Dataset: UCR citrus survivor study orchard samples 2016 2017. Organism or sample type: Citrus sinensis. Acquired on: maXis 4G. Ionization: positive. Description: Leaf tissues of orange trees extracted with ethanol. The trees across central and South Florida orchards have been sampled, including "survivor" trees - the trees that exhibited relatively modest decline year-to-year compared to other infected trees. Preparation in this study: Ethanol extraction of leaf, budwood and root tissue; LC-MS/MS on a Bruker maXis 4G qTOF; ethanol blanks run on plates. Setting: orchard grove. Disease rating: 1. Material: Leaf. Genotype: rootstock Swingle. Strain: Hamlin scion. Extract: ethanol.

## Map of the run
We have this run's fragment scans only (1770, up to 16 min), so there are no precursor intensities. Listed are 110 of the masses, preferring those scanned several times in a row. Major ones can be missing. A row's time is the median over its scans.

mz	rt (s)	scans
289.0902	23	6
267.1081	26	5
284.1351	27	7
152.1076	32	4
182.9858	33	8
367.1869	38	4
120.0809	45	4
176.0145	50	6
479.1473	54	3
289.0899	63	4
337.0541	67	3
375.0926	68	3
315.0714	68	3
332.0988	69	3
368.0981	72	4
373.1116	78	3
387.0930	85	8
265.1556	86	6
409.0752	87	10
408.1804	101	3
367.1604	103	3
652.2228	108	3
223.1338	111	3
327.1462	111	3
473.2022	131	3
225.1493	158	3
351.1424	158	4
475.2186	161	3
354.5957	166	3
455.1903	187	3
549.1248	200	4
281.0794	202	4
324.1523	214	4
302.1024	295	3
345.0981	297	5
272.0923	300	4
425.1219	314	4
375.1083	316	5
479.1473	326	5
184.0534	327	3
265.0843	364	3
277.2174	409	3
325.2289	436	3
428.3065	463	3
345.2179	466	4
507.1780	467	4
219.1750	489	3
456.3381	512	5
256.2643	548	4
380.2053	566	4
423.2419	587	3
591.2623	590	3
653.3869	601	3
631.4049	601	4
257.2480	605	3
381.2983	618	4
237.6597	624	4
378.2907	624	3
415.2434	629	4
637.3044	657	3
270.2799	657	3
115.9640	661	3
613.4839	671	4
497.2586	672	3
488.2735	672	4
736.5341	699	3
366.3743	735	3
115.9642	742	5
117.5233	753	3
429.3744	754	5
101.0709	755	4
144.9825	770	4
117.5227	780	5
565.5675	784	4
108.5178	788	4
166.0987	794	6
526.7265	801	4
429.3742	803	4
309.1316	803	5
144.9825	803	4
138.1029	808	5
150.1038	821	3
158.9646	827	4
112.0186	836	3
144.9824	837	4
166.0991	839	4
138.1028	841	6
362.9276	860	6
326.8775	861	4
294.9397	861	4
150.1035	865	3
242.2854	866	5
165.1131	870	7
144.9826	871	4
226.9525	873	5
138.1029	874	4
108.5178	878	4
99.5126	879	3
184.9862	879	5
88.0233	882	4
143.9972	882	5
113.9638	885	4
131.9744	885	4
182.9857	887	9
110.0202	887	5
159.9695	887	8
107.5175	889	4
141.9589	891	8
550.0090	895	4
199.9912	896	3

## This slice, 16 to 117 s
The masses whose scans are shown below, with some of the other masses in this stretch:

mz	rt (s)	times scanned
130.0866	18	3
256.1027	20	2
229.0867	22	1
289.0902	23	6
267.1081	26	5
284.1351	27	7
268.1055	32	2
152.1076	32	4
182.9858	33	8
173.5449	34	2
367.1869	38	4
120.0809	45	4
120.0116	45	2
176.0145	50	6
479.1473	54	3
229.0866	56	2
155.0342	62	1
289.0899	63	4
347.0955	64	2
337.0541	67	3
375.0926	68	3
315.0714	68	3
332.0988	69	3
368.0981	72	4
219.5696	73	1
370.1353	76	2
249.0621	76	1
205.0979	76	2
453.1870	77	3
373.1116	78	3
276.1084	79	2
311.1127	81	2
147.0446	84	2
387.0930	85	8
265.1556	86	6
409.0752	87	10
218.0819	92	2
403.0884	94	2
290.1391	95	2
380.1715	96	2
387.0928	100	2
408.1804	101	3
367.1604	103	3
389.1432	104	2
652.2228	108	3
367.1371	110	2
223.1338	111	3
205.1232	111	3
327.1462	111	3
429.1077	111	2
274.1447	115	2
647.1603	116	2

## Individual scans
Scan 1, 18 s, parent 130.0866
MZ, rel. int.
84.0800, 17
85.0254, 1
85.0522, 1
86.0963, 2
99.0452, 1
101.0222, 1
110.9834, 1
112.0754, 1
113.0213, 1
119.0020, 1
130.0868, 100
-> Composition C6H12NO2+; not identified further.
Fragment ions:
- 84.0800 C5H10N+ loss of CH2O2
- 86.0963 C5H12N+ loss of CO2
- 99.0452 C5H7O2+ loss of CH5N
- 112.0754 C6H10NO+ loss of H2O
- 130.0868 C6H12NO2+ precursor

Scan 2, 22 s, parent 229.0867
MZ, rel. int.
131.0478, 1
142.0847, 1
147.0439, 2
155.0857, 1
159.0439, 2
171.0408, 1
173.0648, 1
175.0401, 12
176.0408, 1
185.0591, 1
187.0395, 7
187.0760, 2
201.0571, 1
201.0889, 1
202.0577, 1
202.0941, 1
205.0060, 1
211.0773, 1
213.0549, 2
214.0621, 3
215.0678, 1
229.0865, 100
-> Composition C14H13O3+; not identified further.
Fragment ions:
- 131.0478 C9H7O+ loss of C5H6O2
- 147.0439 C9H7O2+ loss of C5H6O
- 155.0857 C12H11+ loss of C2H2O3
- 159.0439 C10H7O2+ loss of C4H6O
- 175.0401 C10H7O3+ loss of C4H6
- 185.0591 C12H9O2+ loss of C2H4O
- 187.0395 C11H7O3+ loss of C3H6
- 187.0760 C12H11O2+ loss of C2H2O
- 213.0549 C13H9O3+ loss of CH4
- 229.0865 C14H13O3+ precursor

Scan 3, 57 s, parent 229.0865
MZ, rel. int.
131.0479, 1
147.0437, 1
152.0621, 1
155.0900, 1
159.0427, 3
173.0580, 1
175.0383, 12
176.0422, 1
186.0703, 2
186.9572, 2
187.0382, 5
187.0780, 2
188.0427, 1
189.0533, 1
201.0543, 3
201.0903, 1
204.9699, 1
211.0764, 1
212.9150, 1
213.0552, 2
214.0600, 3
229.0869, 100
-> Composition C14H13O3+; not identified further.
Fragment ions:
- 131.0479 C9H7O+ loss of C5H6O2
- 147.0437 C9H7O2+ loss of C5H6O
- 159.0427 C10H7O2+ loss of C4H6O
- 173.0580 C11H9O2+ loss of C3H4O
- 175.0383 C10H7O3+ loss of C4H6
- 187.0382 C11H7O3+ loss of C3H6
- 189.0533 C11H9O3+ loss of C3H4
- 201.0543 C12H9O3+ loss of C2H4
- 201.0903 C13H13O2+ loss of CO
- 211.0764 C14H11O2+ loss of H2O
- 213.0552 C13H9O3+ loss of CH4
- 229.0869 C14H13O3+ precursor

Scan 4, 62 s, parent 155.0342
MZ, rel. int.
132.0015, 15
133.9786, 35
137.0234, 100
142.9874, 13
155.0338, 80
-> C7H7O4+; most likely C7H6O4 as [M+H]+. No structure assigned.
Fragment ions:
- 137.0234 C7H5O3+ loss of H2O
- 155.0338 C7H7O4+ precursor
Structure candidates for C7H6O4 [M+H]+, most likely first:
- 2,4-Dihydroxybenzoic acid, O=C(O)c1ccc(O)cc1O: 0.16
- 2,3-Dihydroxybenzoic acid, O=C(O)c1cccc(O)c1O: 0.09
- 2,5-dihydroxybenzoic acid, O=C(O)c1cc(O)ccc1O: 0.09
- 2,6-Dihydroxybenzoic acid, O=C(O)c1c(O)cccc1O: 0.09
- other: 0.57

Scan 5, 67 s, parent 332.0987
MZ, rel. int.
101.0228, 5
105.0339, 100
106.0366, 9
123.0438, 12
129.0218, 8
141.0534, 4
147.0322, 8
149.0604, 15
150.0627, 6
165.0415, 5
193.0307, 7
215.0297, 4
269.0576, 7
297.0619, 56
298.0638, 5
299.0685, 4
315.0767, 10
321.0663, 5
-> C13H18NO9+; most likely C13H14O9 as [M+NH4]+. No structure assigned.
Fragment ions:
- 101.0228 C4H5O3+
- 105.0339 C7H5O+
- 123.0438 C7H7O2+
- 141.0534 C7H9O3+ loss of C6H9NO6
- 149.0604 C9H9O2+ loss of C4H9NO7
- 297.0619 C13H13O8+ loss of H2O + NH3
Structure candidates for C13H14O9 [M+NH4]+, most likely first:
- 2-benzoyloxy-3,4,5-trihydroxyhexanedioic acid, O=C(OC(C(=O)O)C(O)C(O)C(O)C(=O)O)c1ccccc1: 0.50
- O=C(OC(C(O)C(=O)O)C(O)C(O)C(=O)O)c1ccccc1 (in silico): 0.04
- other: 0.46

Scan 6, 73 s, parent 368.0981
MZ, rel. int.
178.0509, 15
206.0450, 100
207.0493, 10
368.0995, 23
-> C16H18NO9+; most likely C16H17NO9 as [M+H]+. No structure assigned.
Fragment ions:
- 178.0509 C9H8NO3+ loss of C7H10O6
- 206.0450 C10H8NO4+ loss of C6H10O5
- 368.0995 C16H18NO9+ precursor
Structure candidates for C16H17NO9 [M+H]+, most likely first:
- Xanthurenate-8-O-glucoside, O=C(O)c1cc(O)c2cccc(OC3OC(CO)C(O)C(O)C3O)c2n1: 0.16
- other: 0.84

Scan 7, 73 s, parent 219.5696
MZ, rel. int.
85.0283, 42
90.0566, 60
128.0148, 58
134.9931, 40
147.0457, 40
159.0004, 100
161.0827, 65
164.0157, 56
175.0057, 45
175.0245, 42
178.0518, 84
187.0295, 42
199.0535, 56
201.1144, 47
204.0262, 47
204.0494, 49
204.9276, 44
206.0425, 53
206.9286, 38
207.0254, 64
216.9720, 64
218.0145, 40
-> No confident formula. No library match.

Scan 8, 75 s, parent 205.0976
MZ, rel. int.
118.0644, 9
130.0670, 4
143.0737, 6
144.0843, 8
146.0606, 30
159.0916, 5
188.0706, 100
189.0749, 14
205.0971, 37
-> Likely Tryptophan, NC(Cc1c[nH]c2ccccc12)C(=O)O (C11H12N2O2, [M+H]+).
Fragment ions:
- 118.0644 C8H8N+ (*c1c[nH]c2ccccc12)
- 146.0606 C9H8NO+ loss of C2H5NO
- 159.0916 C10H11N2+ tryptophan immonium
- 188.0706 C11H10NO2+ loss of NH3
- 205.0971 C11H13N2O2+ precursor
Structure candidates for C11H12N2O2 [M+H]+, most likely first:
- Tryptophan, NC(Cc1c[nH]c2ccccc12)C(=O)O: 0.82
- other: 0.18

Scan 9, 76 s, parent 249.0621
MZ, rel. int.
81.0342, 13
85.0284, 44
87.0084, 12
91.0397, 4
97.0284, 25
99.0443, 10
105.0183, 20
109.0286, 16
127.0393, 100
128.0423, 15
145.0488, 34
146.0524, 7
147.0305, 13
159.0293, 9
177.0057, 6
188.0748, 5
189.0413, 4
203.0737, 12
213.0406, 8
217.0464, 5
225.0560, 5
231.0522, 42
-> Appears at about the same time as scan 8, and the two masses fit one molecule, C11H12N2O2, as [M+H]+ there and [M+2Na-H]+ here. Without that clue: Composition C9H13O8+; not identified further. May be an in-source fragment.
Fragment ions:
- 81.0342 C5H5O+ loss of C4H8O7
- 85.0284 C4H5O2+ loss of C5H8O6
- 87.0084 C3H3O3+ loss of C6H10O5
- 91.0397 C3H7O3+ loss of C6H6O5
- 97.0284 C5H5O2+ loss of C4H8O6
- 99.0443 C5H7O2+ loss of C4H6O6
- 105.0183 C3H5O4+ loss of C6H8O4
- 109.0286 C6H5O2+ loss of C3H8O6
- 127.0393 C6H7O3+ loss of C3H6O5
- 145.0488 C6H9O4+ loss of C3H4O4
- 159.0293 C6H7O5+ loss of C3H6O3
- 213.0406 C9H9O6+ loss of 2 H2O

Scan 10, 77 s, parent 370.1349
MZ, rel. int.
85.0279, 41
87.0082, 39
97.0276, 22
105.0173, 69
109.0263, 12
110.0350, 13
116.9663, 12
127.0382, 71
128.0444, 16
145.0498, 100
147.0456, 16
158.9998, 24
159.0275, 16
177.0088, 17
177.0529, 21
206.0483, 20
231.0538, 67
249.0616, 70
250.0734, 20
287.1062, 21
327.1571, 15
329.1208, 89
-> Composition C13H24NO11+; not identified further.
Fragment ions:
- 85.0279 C4H5O2+
- 87.0082 C3H3O3+
- 97.0276 C5H5O2+
- 105.0173 C3H5O4+
- 127.0382 C6H7O3+
- 145.0498 C6H9O4+
- 159.0275 C6H7O5+
- 177.0529 C10H9O3+
- 249.0616 C9H13O8+ loss of C4H11NO3

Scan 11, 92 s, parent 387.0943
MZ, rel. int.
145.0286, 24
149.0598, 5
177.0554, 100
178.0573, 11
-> C16H19O11+; most likely C16H18O11 as [M+H]+. No structure assigned.
Fragment ions:
- 145.0286 C9H5O2+
- 149.0598 C9H9O2+
- 177.0554 C10H9O3+

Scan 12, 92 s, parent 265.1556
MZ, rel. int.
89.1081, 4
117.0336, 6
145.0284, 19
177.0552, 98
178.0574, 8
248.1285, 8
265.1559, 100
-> Level 2: Feruloylputrescine | C14H20N2O3 | [M+H]+ | c1(O)ccc(C=CC(=O)NCCCCN)cc1OC. (Cinnamic acids and derivatives).
Fragment ions:
- 89.1081 C4H13N2+ (*NCCCCN)
- 117.0336 C8H5O+ loss of C6H16N2O2
- 145.0284 C9H5O2+
- 177.0552 C10H9O3+ feruloyl acylium
- 248.1285 C14H18NO3+ loss of NH3
- 265.1559 C14H21N2O3+ precursor

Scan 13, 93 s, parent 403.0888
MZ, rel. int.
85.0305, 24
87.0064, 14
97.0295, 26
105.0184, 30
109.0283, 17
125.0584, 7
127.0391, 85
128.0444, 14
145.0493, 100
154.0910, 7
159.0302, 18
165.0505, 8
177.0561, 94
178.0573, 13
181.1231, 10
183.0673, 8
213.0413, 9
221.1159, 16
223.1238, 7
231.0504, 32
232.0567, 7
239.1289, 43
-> C16H19O12+; most likely C16H18O12 as [M+H]+. No structure assigned.
Fragment ions:
- 87.0064 C3H3O3+
- 97.0295 C5H5O2+
- 105.0184 C3H5O4+
- 109.0283 C6H5O2+
- 125.0584 C7H9O2+
- 127.0391 C6H7O3+
- 145.0493 C6H9O4+
- 231.0504 C9H11O7+ loss of C7H8O5

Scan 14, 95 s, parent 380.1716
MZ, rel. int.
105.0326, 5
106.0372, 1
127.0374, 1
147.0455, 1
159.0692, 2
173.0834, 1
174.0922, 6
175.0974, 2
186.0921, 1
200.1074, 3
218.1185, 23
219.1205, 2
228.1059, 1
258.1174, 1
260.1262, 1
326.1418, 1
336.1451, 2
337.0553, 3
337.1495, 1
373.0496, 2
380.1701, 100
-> C19H26NO7+; most likely C19H25NO7 as [M+H]+. No structure assigned.
Fragment ions:
- 105.0326 C7H5O+
- 127.0374 C6H7O3+
- 174.0922 C11H12NO+
- 186.0921 C12H12NO+ loss of C7H14O6
- 200.1074 C13H14NO+ loss of C6H12O6
- 218.1185 C13H16NO2+ loss of C6H10O5
- 228.1059 C7H18NO7+ loss of C12H8
- 260.1262 C15H18NO3+ loss of C4H8O4
- 336.1451 C17H22NO6+ loss of C2H4O
- 380.1701 C19H26NO7+ precursor

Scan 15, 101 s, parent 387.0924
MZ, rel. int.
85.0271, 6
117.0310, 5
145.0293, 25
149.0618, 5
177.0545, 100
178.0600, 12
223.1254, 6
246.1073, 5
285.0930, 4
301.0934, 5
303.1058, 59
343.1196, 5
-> C16H19O11+; most likely C16H18O11 as [M+H]+. No structure assigned.
Fragment ions:
- 85.0271 C4H5O2+
- 145.0293 C9H5O2+
- 177.0545 C10H9O3+
- 301.0934 C13H17O8+ loss of C3H2O3
- 303.1058 C13H19O8+ loss of C3O3

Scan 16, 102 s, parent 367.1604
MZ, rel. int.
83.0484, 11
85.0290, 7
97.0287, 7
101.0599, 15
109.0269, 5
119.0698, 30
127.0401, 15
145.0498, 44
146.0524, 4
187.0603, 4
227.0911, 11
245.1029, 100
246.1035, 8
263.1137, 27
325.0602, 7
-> C15H27O10+; most likely C15H26O10 as [M+H]+. No structure assigned. Class: Saccharolipids.
Fragment ions:
- 83.0484 C5H7O+
- 85.0290 C4H5O2+
- 97.0287 C5H5O2+
- 101.0599 C5H9O2+
- 109.0269 C6H5O2+
- 119.0698 C5H11O3+
- 127.0401 C6H7O3+
- 145.0498 C6H9O4+
- 187.0603 C8H11O5+ loss of C7H16O5
- 245.1029 C11H17O6+ loss of C4H10O4
- 263.1137 C11H19O7+ loss of C4H8O3

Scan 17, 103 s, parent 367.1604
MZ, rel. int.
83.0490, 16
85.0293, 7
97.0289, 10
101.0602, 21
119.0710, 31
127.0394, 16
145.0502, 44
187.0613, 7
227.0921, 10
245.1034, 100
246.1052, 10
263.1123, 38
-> C15H27O10+; most likely C15H26O10 as [M+H]+. No structure assigned.
Fragment ions:
- 83.0490 C5H7O+
- 85.0293 C4H5O2+
- 97.0289 C5H5O2+
- 101.0602 C5H9O2+
- 119.0710 C5H11O3+
- 127.0394 C6H7O3+
- 145.0502 C6H9O4+
- 187.0613 C8H11O5+ loss of C7H16O5
- 245.1034 C11H17O6+ loss of C4H10O4
- 263.1123 C11H19O7+ loss of C4H8O3

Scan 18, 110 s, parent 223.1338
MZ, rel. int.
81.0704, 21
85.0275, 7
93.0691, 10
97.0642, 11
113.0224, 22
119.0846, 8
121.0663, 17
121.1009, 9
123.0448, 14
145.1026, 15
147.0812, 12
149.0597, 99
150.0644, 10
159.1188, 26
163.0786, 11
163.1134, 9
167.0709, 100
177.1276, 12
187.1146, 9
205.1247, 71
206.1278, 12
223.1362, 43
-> Composition C13H19O3+; not identified further.
Fragment ions:
- 81.0704 C6H9+ loss of C7H10O3
- 85.0275 C4H5O2+ loss of C9H14O
- 93.0691 C7H9+ loss of C6H10O3
- 97.0642 C6H9O+ loss of C7H10O2
- 113.0224 C5H5O3+ loss of C8H14
- 119.0846 C9H11+ loss of C4H8O3
- 121.1009 C9H13+ loss of C4H6O3
- 123.0448 C7H7O2+ loss of C6H12O
- 147.0812 C10H11O+ loss of C3H8O2
- 149.0597 C9H9O2+ loss of C4H10O
- 167.0709 C9H11O3+ loss of C4H8
- 177.1276 C12H17O+ loss of CH2O2

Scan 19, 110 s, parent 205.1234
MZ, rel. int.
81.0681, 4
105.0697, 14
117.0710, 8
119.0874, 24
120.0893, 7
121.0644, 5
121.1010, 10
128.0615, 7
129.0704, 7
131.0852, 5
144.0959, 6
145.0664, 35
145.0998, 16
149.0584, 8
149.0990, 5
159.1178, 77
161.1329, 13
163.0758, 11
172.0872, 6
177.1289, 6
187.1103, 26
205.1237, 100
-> Composition C13H17O2+; not identified further.
Fragment ions:
- 105.0697 C8H9+ loss of C5H8O2
- 117.0710 C9H9+ loss of C4H8O2
- 121.0644 C8H9O+ loss of C5H8O
- 121.1010 C9H13+ loss of C4H4O2
- 129.0704 C10H9+ loss of C3H8O2
- 131.0852 C10H11+ loss of C3H6O2
- 145.0998 C11H13+ loss of C2H4O2
- 149.0584 C9H9O2+ loss of C4H8
- 159.1178 C12H15+ loss of CH2O2
- 161.1329 C12H17+ loss of CO2
- 163.0758 C10H11O2+ loss of C3H6
- 187.1103 C13H15O+ loss of H2O
- 205.1237 C13H17O2+ precursor

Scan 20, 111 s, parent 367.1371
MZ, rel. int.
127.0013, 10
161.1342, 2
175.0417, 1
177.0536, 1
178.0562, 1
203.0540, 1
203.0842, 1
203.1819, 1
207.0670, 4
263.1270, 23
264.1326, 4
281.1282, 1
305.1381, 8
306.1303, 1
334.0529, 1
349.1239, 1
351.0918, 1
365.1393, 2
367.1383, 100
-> C16H24NaO8+; most likely C16H24O8 as [M+Na]+. No structure assigned.
Fragment ions:
- 177.0536 C10H9O3+
- 305.1381 C15H22NaO5+ loss of CH2O3
- 349.1239 C16H22NaO7+ loss of H2O
- 367.1383 C16H24NaO8+ precursor

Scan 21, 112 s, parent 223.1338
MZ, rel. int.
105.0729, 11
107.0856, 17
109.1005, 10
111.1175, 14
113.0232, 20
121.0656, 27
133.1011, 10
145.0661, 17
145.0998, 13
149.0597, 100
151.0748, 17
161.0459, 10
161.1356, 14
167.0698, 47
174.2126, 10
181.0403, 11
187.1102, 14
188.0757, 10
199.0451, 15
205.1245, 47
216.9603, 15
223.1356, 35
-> Composition C13H19O3+; not identified further.
Fragment ions:
- 107.0856 C8H11+ loss of C5H8O3
- 109.1005 C8H13+ loss of C5H6O3
- 111.1175 C8H15+ loss of C5H4O3
- 113.0232 C5H5O3+ loss of C8H14
- 121.0656 C8H9O+ loss of C5H10O2
- 133.1011 C10H13+ loss of C3H6O3
- 145.0998 C11H13+ loss of C2H6O3
- 149.0597 C9H9O2+ loss of C4H10O
- 151.0748 C9H11O2+ loss of C4H8O
- 167.0698 C9H11O3+ loss of C4H8
- 187.1102 C13H15O+ loss of 2 H2O

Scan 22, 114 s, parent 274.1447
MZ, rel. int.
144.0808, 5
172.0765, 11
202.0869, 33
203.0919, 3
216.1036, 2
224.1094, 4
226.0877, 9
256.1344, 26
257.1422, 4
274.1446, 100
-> C16H20NO3+; most likely C16H19NO3 as [M+H]+. No structure assigned. Class: Quinolines and derivatives.
Fragment ions:
- 144.0808 C10H10N+ loss of C6H10O3
- 172.0765 C11H10NO+ loss of C5H10O2
- 202.0869 C12H12NO2+ loss of C4H8O
- 226.0877 C14H12NO2+
- 256.1344 C16H18NO2+ loss of H2O
- 274.1446 C16H20NO3+ precursor
Structure candidates, most likely first:
- COc1c(CC2OC2(C)C)c(=O)n(C)c2ccccc12 as [M+H]+: 0.14
- Edulinine, COc1c(CC(O)C(C)(C)O)c(=O)n(C)c2ccccc12 as [M+H-H2O]+: 0.11
- Orijanone, COc1c(CC(=O)C(C)C)c(=O)n(C)c2ccccc12 as [M+H]+: 0.11
- COc1c2c(nc3c(C)cccc13)OC(C(C)(C)O)C2 as [M+H]+ (in silico): 0.06
- other: 0.58

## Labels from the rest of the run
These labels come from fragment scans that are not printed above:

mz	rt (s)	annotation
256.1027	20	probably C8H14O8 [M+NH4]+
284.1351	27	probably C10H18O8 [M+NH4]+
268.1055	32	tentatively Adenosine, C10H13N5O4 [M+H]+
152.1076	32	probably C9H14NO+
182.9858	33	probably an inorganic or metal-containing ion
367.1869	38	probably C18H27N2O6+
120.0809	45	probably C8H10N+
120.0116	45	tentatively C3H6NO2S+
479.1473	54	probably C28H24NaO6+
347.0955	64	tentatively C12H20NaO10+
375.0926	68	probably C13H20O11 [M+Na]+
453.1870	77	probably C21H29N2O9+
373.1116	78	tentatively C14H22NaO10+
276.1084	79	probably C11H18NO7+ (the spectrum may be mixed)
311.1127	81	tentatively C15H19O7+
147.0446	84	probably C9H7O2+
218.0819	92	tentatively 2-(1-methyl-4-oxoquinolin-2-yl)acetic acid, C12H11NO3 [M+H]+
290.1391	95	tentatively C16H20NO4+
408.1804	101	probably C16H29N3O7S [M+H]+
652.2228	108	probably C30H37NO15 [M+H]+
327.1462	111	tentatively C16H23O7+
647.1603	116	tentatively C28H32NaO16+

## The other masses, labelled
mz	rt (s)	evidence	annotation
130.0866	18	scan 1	C6H12NO2+
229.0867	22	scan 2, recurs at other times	C14H13O3+ (perhaps background, or a peak's tail)
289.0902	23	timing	probably [M+Na]+ of the molecule that gives 284.1351 (C10H18O8)
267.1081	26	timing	probably [M+H]+ of the molecule that gives 284.1351 (C10H18O8)
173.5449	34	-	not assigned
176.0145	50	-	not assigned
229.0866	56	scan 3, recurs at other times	C14H13O3+ (perhaps background, or a peak's tail)
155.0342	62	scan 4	probably C7H6O4 [M+H]+
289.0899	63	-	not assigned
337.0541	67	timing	probably [M+Na]+ of the molecule that gives 332.0988 (C13H14O9)
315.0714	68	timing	probably [M+H]+ of the molecule that gives 332.0988 (C13H14O9)
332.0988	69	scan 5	probably C13H14O9 [M+NH4]+
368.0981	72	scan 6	probably C16H17NO9 [M+H]+
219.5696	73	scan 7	not assigned
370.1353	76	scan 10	C13H24NO11+
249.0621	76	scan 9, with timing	C9H13O8+, though it may just be [M+2Na-H]+ of the molecule that gives 205.0979 (likely Tryptophan)
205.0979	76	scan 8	likely Tryptophan, C11H12N2O2 [M+H]+
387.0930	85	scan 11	probably C16H18O11 [M+H]+
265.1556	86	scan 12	putatively Feruloylputrescine, C14H20N2O3 [M+H]+
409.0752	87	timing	probably [M+Na]+ of the molecule that gives 387.0930 (C16H18O11)
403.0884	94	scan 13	probably C16H18O12 [M+H]+
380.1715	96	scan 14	probably C19H25NO7 [M+H]+
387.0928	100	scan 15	probably C16H18O11 [M+H]+
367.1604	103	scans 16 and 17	probably C15H26O10 [M+H]+
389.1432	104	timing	probably [M+Na]+ of the molecule that gives 367.1604 (C15H26O10)
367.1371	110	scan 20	probably C16H24O8 [M+Na]+
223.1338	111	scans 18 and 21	C13H19O3+
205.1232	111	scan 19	C13H17O2+
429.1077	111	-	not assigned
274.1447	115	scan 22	probably C16H19NO3 [M+H]+

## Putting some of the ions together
- At 27 s, 3 masses probably come from one molecule, C10H18O8: 284.1351 [M+NH4]+, 267.1081 [M+H]+ and 289.0902 [M+Na]+.
- At 69 s, 3 masses probably come from one molecule, C13H14O9: 332.0988 [M+NH4]+, 315.0714 [M+H]+ and 337.0541 [M+Na]+.
- At 85 s, 2 masses probably come from one molecule, C16H18O11: 387.0930 [M+H]+ and 409.0752 [M+Na]+.
- At 103 s, 2 masses probably come from one molecule, C15H26O10: 367.1604 [M+H]+ and 389.1432 [M+Na]+.